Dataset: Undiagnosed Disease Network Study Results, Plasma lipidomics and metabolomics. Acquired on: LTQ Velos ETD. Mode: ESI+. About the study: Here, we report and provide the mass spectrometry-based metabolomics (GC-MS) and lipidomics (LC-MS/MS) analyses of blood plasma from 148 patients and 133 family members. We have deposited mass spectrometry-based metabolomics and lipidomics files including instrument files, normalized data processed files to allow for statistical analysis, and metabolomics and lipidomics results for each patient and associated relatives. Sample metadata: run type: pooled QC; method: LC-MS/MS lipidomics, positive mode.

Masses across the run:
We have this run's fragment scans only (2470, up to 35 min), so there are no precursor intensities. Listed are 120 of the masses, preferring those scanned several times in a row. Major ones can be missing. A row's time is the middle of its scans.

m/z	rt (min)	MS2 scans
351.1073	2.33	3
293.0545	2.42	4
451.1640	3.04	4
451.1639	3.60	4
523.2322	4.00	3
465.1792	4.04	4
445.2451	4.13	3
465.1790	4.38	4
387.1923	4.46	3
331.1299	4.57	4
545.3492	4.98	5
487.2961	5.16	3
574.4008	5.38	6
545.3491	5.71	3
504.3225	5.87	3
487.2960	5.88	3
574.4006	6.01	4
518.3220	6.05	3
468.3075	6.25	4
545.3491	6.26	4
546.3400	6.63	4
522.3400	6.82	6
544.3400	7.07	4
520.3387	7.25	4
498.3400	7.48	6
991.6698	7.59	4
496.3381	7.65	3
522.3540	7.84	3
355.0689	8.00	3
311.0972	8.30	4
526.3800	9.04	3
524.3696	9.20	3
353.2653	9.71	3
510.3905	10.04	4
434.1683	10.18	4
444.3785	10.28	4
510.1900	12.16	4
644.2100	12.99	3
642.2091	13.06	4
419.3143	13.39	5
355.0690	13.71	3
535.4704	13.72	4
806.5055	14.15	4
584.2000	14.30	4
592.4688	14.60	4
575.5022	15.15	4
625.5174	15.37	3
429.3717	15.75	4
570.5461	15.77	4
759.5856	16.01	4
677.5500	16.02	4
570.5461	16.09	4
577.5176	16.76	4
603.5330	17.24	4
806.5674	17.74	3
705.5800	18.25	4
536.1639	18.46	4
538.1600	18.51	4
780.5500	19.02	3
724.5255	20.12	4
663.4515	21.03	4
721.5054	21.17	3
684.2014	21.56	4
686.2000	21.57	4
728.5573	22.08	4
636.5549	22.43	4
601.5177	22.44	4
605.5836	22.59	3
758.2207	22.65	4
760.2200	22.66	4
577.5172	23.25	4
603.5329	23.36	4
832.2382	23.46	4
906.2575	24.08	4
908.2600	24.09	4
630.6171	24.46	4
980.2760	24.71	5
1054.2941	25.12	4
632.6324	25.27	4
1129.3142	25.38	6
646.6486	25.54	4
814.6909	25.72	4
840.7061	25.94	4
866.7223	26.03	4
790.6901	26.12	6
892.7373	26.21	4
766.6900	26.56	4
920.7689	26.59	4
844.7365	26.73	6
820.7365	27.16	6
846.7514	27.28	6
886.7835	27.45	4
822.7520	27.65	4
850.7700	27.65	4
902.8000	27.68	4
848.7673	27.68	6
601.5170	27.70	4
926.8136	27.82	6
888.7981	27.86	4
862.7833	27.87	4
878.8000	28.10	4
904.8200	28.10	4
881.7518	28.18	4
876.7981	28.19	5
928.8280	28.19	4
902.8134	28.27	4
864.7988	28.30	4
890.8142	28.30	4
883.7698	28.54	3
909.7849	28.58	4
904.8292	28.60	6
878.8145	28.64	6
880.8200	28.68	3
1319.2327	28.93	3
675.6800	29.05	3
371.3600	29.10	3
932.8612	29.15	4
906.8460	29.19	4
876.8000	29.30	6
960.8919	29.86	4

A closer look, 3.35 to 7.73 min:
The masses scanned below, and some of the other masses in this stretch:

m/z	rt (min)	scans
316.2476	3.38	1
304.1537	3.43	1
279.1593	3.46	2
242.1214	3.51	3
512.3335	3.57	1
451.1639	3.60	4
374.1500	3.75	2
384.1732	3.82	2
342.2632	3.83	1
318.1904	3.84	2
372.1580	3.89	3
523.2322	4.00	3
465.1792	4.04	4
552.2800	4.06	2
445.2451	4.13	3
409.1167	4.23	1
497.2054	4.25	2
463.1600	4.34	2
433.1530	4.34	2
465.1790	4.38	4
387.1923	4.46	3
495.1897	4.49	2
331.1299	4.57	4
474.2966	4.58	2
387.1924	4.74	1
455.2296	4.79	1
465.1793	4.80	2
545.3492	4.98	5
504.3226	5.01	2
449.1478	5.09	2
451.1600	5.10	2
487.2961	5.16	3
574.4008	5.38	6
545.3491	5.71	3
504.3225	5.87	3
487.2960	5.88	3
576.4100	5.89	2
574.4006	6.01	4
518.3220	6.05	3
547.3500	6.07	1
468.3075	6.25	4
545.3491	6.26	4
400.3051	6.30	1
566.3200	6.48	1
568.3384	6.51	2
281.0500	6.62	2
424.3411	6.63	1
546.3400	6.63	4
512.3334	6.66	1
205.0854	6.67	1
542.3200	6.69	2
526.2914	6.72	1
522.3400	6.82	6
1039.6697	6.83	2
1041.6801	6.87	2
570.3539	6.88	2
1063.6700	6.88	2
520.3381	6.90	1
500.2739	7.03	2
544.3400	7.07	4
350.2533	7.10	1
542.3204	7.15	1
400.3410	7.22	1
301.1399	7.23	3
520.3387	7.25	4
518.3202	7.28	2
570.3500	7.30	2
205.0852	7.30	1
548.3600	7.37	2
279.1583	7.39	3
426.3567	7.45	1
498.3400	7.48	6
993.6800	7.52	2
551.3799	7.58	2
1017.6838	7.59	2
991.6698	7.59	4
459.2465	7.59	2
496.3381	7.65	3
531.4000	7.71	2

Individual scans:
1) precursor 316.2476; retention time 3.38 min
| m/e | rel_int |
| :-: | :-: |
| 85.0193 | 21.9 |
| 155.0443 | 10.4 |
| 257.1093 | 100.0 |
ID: Tentative composition C17H34NO4+. Some main peaks are unassigned, so the spectrum may be mixed.

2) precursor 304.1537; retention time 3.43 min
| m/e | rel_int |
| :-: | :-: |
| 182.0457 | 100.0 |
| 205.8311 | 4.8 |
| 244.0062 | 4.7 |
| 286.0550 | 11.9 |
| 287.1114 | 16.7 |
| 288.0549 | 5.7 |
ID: Tentative composition C17H22NO4+. This scan alone may not settle the call.

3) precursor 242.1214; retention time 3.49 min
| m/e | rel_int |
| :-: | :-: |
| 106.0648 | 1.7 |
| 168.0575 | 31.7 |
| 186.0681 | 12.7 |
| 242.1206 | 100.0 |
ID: Tentative composition C12H20NO2S+. This scan alone may not settle the call.

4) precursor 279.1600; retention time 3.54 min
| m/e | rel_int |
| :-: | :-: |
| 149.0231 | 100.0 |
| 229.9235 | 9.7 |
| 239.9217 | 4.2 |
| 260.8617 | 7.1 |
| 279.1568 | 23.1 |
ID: Ion C16H23O4+, likely [M+H]+ of C16H22O4; structure open. Confidence 0.92. Class: Benzene and substituted derivatives.
Assigned peaks: 279.1568 precursor | 149.0231 C8H5O3+

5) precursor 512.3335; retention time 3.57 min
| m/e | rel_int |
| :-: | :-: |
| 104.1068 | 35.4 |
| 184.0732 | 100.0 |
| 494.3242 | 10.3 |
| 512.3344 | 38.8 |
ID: Tentatively the lipid LPC 16:0;O (C24H50NO8P, [M+H]+). Confidence 0.99.
Assigned peaks: 512.3344 precursor | 494.3242 C24H49NO7P+ loss of H2O | 184.0732 C5H15NO4P+ | 104.1068 C5H14NO+

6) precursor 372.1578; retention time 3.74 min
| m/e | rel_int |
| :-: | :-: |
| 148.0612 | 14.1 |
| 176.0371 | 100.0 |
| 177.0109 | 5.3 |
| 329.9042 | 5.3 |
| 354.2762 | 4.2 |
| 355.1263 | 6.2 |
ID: Tentative composition C16H26N3O5S+. Confidence 0.70.
Assigned peaks: 177.0109 C8H5N2OS+ | 176.0371 C6H10NO3S+ | 148.0612 C5H10NO4+

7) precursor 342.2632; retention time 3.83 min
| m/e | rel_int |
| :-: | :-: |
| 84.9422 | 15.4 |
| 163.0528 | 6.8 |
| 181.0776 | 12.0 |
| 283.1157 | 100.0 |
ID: Tentative composition C19H36NO4+. This scan alone may not settle the call. Some main peaks are unassigned, so the spectrum may be mixed.

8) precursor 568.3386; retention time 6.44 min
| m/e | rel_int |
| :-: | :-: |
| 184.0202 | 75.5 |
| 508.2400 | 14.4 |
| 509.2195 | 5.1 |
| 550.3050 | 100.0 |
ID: Tentative composition C30H51NO7P+. This scan alone may not settle the call. Confidence 0.70.
Assigned peaks: 550.3050 C30H47O7P+•

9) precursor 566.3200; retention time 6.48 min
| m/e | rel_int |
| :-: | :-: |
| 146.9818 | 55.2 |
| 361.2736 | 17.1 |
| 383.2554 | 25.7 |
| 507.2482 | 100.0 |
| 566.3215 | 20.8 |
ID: Probably LPC 20:4, C28H50NO7P, as [M+Na]+. Confidence 0.85.
Assigned peaks: 566.3215 precursor | 507.2482 C25H41NaO7P+ loss of C3H9N | 361.2736 C23H37O3+ | 146.9818 C2H5NaO4P+

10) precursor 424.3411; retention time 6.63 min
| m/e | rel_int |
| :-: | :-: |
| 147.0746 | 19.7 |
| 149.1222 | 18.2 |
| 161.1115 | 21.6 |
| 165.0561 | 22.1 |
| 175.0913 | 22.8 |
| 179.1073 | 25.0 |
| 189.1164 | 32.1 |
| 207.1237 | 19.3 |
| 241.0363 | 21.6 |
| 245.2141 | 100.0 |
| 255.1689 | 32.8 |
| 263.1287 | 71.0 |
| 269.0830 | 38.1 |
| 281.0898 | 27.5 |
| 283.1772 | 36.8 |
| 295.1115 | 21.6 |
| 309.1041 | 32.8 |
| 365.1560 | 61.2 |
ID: Tentative composition C25H46NO4+.

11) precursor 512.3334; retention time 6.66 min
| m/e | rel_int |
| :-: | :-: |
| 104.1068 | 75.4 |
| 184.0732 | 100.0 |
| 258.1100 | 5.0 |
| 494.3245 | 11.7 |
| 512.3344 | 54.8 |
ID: Tentatively the lipid LPC 16:0;O (C24H50NO8P, [M+H]+). Confidence 0.97.
Assigned peaks: 512.3344 precursor | 494.3245 C24H49NO7P+ loss of H2O | 258.1100 C8H21NO6P+ | 184.0732 C5H15NO4P+ | 104.1068 C5H14NO+

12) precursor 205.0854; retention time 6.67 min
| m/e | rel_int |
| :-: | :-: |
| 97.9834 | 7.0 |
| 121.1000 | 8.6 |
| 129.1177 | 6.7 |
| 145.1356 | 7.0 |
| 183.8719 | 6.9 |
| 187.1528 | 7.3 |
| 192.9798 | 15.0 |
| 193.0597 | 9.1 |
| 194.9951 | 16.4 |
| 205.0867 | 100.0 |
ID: The ion is C12H13O3+. This scan alone may not settle the call.

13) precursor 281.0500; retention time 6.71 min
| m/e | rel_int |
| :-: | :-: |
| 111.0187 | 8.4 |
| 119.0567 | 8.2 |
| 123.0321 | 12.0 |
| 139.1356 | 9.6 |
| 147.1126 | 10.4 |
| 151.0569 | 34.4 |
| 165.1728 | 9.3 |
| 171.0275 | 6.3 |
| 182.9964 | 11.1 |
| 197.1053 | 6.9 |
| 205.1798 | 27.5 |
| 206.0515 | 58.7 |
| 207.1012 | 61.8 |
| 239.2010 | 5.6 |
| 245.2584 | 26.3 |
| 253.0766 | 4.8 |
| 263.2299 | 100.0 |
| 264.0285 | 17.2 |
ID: By mass alone: 111.0187 C4H3N2O2+.

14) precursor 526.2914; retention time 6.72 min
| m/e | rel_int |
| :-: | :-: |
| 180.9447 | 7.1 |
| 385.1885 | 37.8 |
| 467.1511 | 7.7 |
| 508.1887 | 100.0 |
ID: The ion is C27H45NO7P+. This scan alone may not settle the call. Some main peaks are unassigned, so the spectrum may be mixed.

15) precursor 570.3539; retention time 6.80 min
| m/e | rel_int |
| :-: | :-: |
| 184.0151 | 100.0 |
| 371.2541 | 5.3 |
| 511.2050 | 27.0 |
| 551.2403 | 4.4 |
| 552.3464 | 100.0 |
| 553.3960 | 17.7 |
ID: Probably LPC 22:5, C30H52NO7P, as [M+H]+. This scan alone may not settle the call. Confidence 0.85.
Assigned peaks: 552.3464 C30H51NO6P+ loss of H2O | 371.2541 C17H40O6P+ | 184.0151 C7H7NO3P+

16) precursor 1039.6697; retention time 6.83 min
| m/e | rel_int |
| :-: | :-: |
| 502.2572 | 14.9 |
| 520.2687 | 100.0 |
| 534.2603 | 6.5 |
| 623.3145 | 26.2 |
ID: Tentative composition C52H101N2O14P2+. This scan alone may not settle the call. Some main peaks are unassigned, so the spectrum may be mixed.

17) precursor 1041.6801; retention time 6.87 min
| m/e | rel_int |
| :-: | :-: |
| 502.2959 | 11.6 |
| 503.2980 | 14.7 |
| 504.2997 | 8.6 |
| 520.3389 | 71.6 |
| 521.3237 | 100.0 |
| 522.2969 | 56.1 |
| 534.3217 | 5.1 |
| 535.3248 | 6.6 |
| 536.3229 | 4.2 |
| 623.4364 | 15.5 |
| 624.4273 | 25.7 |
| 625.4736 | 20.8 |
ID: Tentative composition C52H101N2O14P2+. What was isolated is the M+2 isotope of that ion.

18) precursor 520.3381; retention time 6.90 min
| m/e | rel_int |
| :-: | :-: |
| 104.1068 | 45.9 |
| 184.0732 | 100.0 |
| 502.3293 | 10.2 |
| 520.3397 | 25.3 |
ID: [M+H]+ of LPC 18:2, C26H50NO7P (rule-based lipid annotation).
Assigned peaks: 520.3397 precursor | 502.3293 C26H49NO6P+ loss of H2O | 184.0732 C5H15NO4P+ | 104.1068 C5H14NO+

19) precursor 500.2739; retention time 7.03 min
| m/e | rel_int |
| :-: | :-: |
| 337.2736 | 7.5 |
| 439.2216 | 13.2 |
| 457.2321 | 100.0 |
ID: Tentatively the lipid LPE 18:2 (C23H44NO7P, [M+Na]+). Confidence 0.53.
Assigned peaks: 457.2321 C21H39NaO7P+ loss of C2H5N | 439.2216 C21H37NaO6P+ loss of C2H7NO | 337.2736 C21H37O3+

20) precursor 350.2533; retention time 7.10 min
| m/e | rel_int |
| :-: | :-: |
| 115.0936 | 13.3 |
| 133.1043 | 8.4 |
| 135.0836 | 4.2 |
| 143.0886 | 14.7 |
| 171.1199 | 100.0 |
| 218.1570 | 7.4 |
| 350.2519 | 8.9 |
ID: Formula candidates: C18H40NOS2+ 0.17.

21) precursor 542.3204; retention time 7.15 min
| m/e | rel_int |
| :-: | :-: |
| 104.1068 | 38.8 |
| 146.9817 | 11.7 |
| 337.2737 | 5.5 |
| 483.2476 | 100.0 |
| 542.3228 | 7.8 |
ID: Ion C26H50NNaO7P+, likely [M+Na]+ of C26H50NO7P; structure open. Confidence 0.99. Class: Glycerophospholipids.
Assigned peaks: 542.3228 precursor | 483.2476 C23H41NaO7P+ loss of C3H9N | 337.2737 C21H37O3+ | 146.9817 C2H5NaO4P+ | 104.1068 C5H14NO+

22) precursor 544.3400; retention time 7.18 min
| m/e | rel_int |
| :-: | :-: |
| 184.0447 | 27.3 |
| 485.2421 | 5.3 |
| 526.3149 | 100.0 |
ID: The ion is C28H51NO7P+. This scan alone may not settle the call. Some main peaks are unassigned, so the spectrum may be mixed.

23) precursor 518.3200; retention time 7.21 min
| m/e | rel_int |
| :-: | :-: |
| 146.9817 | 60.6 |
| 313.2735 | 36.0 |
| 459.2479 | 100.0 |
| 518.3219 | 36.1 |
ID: Tentatively the lipid LPC 16:0 (C24H50NO7P, [M+Na]+). Confidence 0.64.
Assigned peaks: 518.3219 precursor | 459.2479 C21H41NaO7P+ loss of C3H9N | 313.2735 C19H37O3+ | 146.9817 C2H5NaO4P+

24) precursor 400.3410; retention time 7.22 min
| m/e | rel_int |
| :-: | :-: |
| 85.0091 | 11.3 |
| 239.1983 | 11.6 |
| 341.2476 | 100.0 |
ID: The ion is C23H46NO4+. Some main peaks are unassigned, so the spectrum may be mixed.

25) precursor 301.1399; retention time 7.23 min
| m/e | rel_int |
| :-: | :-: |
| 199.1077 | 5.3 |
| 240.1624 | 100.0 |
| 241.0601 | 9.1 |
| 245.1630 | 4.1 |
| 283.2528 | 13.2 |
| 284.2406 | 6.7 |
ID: The ion is C16H22NaO4+. This ion alone may not settle the call. Some main peaks are unassigned, so the spectrum may be mixed.

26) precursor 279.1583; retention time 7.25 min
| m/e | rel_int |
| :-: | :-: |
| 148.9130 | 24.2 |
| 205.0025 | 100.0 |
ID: Tentative composition C16H23O4+. Some main peaks are unassigned, so the spectrum may be mixed.

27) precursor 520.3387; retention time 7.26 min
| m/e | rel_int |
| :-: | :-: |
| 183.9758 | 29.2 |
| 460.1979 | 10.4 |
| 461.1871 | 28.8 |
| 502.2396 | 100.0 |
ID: The ion is C26H51NO7P+. This scan alone may not settle the call. Some main peaks are unassigned, so the spectrum may be mixed.

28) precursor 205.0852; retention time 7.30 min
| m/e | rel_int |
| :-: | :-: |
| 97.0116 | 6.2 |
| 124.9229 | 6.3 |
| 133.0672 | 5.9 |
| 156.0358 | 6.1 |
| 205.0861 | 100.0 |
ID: Tentative composition C12H13O3+. This scan alone may not settle the call.

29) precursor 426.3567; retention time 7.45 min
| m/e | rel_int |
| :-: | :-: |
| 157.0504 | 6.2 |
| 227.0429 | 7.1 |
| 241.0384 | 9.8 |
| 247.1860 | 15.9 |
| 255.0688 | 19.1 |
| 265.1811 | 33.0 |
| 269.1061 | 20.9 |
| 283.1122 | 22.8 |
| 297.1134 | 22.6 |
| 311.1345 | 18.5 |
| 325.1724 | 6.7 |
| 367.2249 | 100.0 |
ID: Tentative composition C25H48NO4+. This scan alone may not settle the call. Some main peaks are unassigned, so the spectrum may be mixed.

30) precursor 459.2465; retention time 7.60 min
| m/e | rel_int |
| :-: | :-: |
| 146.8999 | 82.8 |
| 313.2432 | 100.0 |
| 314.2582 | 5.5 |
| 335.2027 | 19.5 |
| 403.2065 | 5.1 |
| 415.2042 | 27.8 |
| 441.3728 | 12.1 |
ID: Tentative composition C21H41NaO7P+. This scan alone may not settle the call.

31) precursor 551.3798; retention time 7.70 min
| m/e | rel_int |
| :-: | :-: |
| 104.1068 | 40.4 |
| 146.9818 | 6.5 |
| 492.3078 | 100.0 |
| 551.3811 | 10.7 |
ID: Mass differences fit C3H9N to 492.3078. By mass alone: 104.1068 C5H14NO+.

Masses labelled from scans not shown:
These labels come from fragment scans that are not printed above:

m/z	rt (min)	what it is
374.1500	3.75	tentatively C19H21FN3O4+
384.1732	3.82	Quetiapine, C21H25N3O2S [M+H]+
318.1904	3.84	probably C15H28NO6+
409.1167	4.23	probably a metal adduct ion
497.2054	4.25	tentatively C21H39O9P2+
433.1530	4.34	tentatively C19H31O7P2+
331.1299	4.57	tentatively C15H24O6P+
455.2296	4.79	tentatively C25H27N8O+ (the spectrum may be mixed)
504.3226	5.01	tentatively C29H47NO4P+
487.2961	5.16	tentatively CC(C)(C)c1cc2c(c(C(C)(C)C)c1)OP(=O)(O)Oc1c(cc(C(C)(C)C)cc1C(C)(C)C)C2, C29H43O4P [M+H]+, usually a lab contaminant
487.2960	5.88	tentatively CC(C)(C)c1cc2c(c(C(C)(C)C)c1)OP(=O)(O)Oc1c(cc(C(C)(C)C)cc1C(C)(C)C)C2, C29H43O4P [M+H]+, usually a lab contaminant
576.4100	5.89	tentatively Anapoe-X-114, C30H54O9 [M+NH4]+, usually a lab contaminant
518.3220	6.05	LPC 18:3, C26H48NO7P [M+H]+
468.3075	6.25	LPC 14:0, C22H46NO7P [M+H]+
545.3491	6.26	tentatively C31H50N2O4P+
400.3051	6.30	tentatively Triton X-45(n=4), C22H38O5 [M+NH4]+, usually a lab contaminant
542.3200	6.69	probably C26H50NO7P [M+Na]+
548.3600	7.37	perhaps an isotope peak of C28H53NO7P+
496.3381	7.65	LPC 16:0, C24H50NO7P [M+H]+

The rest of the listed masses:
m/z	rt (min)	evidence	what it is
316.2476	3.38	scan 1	tentatively C17H34NO4+ (the spectrum may be mixed)
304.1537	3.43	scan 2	tentatively C17H22NO4+
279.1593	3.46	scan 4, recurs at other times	probably C16H22O4 [M+H]+ (perhaps background, or a peak's tail)
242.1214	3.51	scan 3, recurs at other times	tentatively C12H20NO2S+ (perhaps background, or a peak's tail)
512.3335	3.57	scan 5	tentatively LPC 16:0;O, C24H50NO8P [M+H]+
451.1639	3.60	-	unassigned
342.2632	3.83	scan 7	tentatively C19H36NO4+ (the spectrum may be mixed)
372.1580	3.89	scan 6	tentatively C16H26N3O5S+
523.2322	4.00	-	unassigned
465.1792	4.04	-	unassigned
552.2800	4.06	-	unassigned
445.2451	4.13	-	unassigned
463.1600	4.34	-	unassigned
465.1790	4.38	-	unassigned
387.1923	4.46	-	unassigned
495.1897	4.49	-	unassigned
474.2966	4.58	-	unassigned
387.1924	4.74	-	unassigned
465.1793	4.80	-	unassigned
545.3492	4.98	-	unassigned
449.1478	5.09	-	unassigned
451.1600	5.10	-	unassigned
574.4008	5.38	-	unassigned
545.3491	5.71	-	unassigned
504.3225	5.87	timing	probably [M+NH4]+ of the molecule that gives 487.2960 (C29H43O4P), usually a lab contaminant
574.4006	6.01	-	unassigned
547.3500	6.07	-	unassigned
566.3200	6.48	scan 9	likely LPC 20:4, C28H50NO7P [M+Na]+
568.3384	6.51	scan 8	tentatively C30H51NO7P+
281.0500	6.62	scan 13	unassigned
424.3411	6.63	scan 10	tentatively C25H46NO4+
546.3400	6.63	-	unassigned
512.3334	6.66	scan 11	tentatively LPC 16:0;O, C24H50NO8P [M+H]+
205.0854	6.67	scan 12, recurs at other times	probably C12H13O3+ (perhaps background, or a peak's tail)
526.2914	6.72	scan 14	probably C27H45NO7P+ (the spectrum may be mixed)
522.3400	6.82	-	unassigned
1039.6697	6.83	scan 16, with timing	probably [2M+H]+ of the molecule that gives 520.3381 (LPC 18:2)
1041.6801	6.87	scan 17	perhaps an isotope peak of C52H101N2O14P2+
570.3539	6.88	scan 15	likely LPC 22:5, C30H52NO7P [M+H]+
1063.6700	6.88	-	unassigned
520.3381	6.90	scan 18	LPC 18:2, C26H50NO7P [M+H]+
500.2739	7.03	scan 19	tentatively LPE 18:2, C23H44NO7P [M+Na]+
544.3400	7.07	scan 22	probably C28H51NO7P+ (the spectrum may be mixed)
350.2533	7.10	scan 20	unassigned
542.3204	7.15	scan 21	probably C26H50NO7P [M+Na]+
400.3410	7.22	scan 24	probably C23H46NO4+ (the spectrum may be mixed)
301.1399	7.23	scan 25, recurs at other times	probably C16H22NaO4+ (the spectrum may be mixed) (perhaps background, or a peak's tail)
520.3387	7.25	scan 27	probably C26H51NO7P+ (the spectrum may be mixed)
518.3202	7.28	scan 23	tentatively LPC 16:0, C24H50NO7P [M+Na]+
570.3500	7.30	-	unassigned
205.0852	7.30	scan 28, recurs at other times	tentatively C12H13O3+ (perhaps background, or a peak's tail)
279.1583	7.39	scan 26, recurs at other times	tentatively C16H23O4+ (the spectrum may be mixed) (perhaps background, or a peak's tail)
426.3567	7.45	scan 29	tentatively C25H48NO4+ (the spectrum may be mixed)
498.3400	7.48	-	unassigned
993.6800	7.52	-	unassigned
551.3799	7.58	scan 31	unassigned
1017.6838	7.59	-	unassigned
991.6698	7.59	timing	probably [2M+H]+ of the molecule that gives 496.3381 (LPC 16:0)
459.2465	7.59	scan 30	tentatively C21H41NaO7P+
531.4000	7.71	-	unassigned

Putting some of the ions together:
- At 5.88 min, 2 masses probably come from one molecule, tentatively CC(C)(C)c1cc2c(c(C(C)(C)C)c1)OP(=O)(O)Oc1c(cc(C(C)(C)C)cc1C(C)(C)C)C2 (C29H43O4P), usually a lab contaminant: 487.2960 [M+H]+ and 504.3225 [M+NH4]+.
- At 6.90 min, 2 masses probably come from one molecule, LPC 18:2 (C26H50NO7P): 520.3381 [M+H]+ and 1039.6697 [2M+H]+.
- At 7.65 min, 2 masses probably come from one molecule, LPC 16:0 (C24H50NO7P): 496.3381 [M+H]+ and 991.6698 [2M+H]+.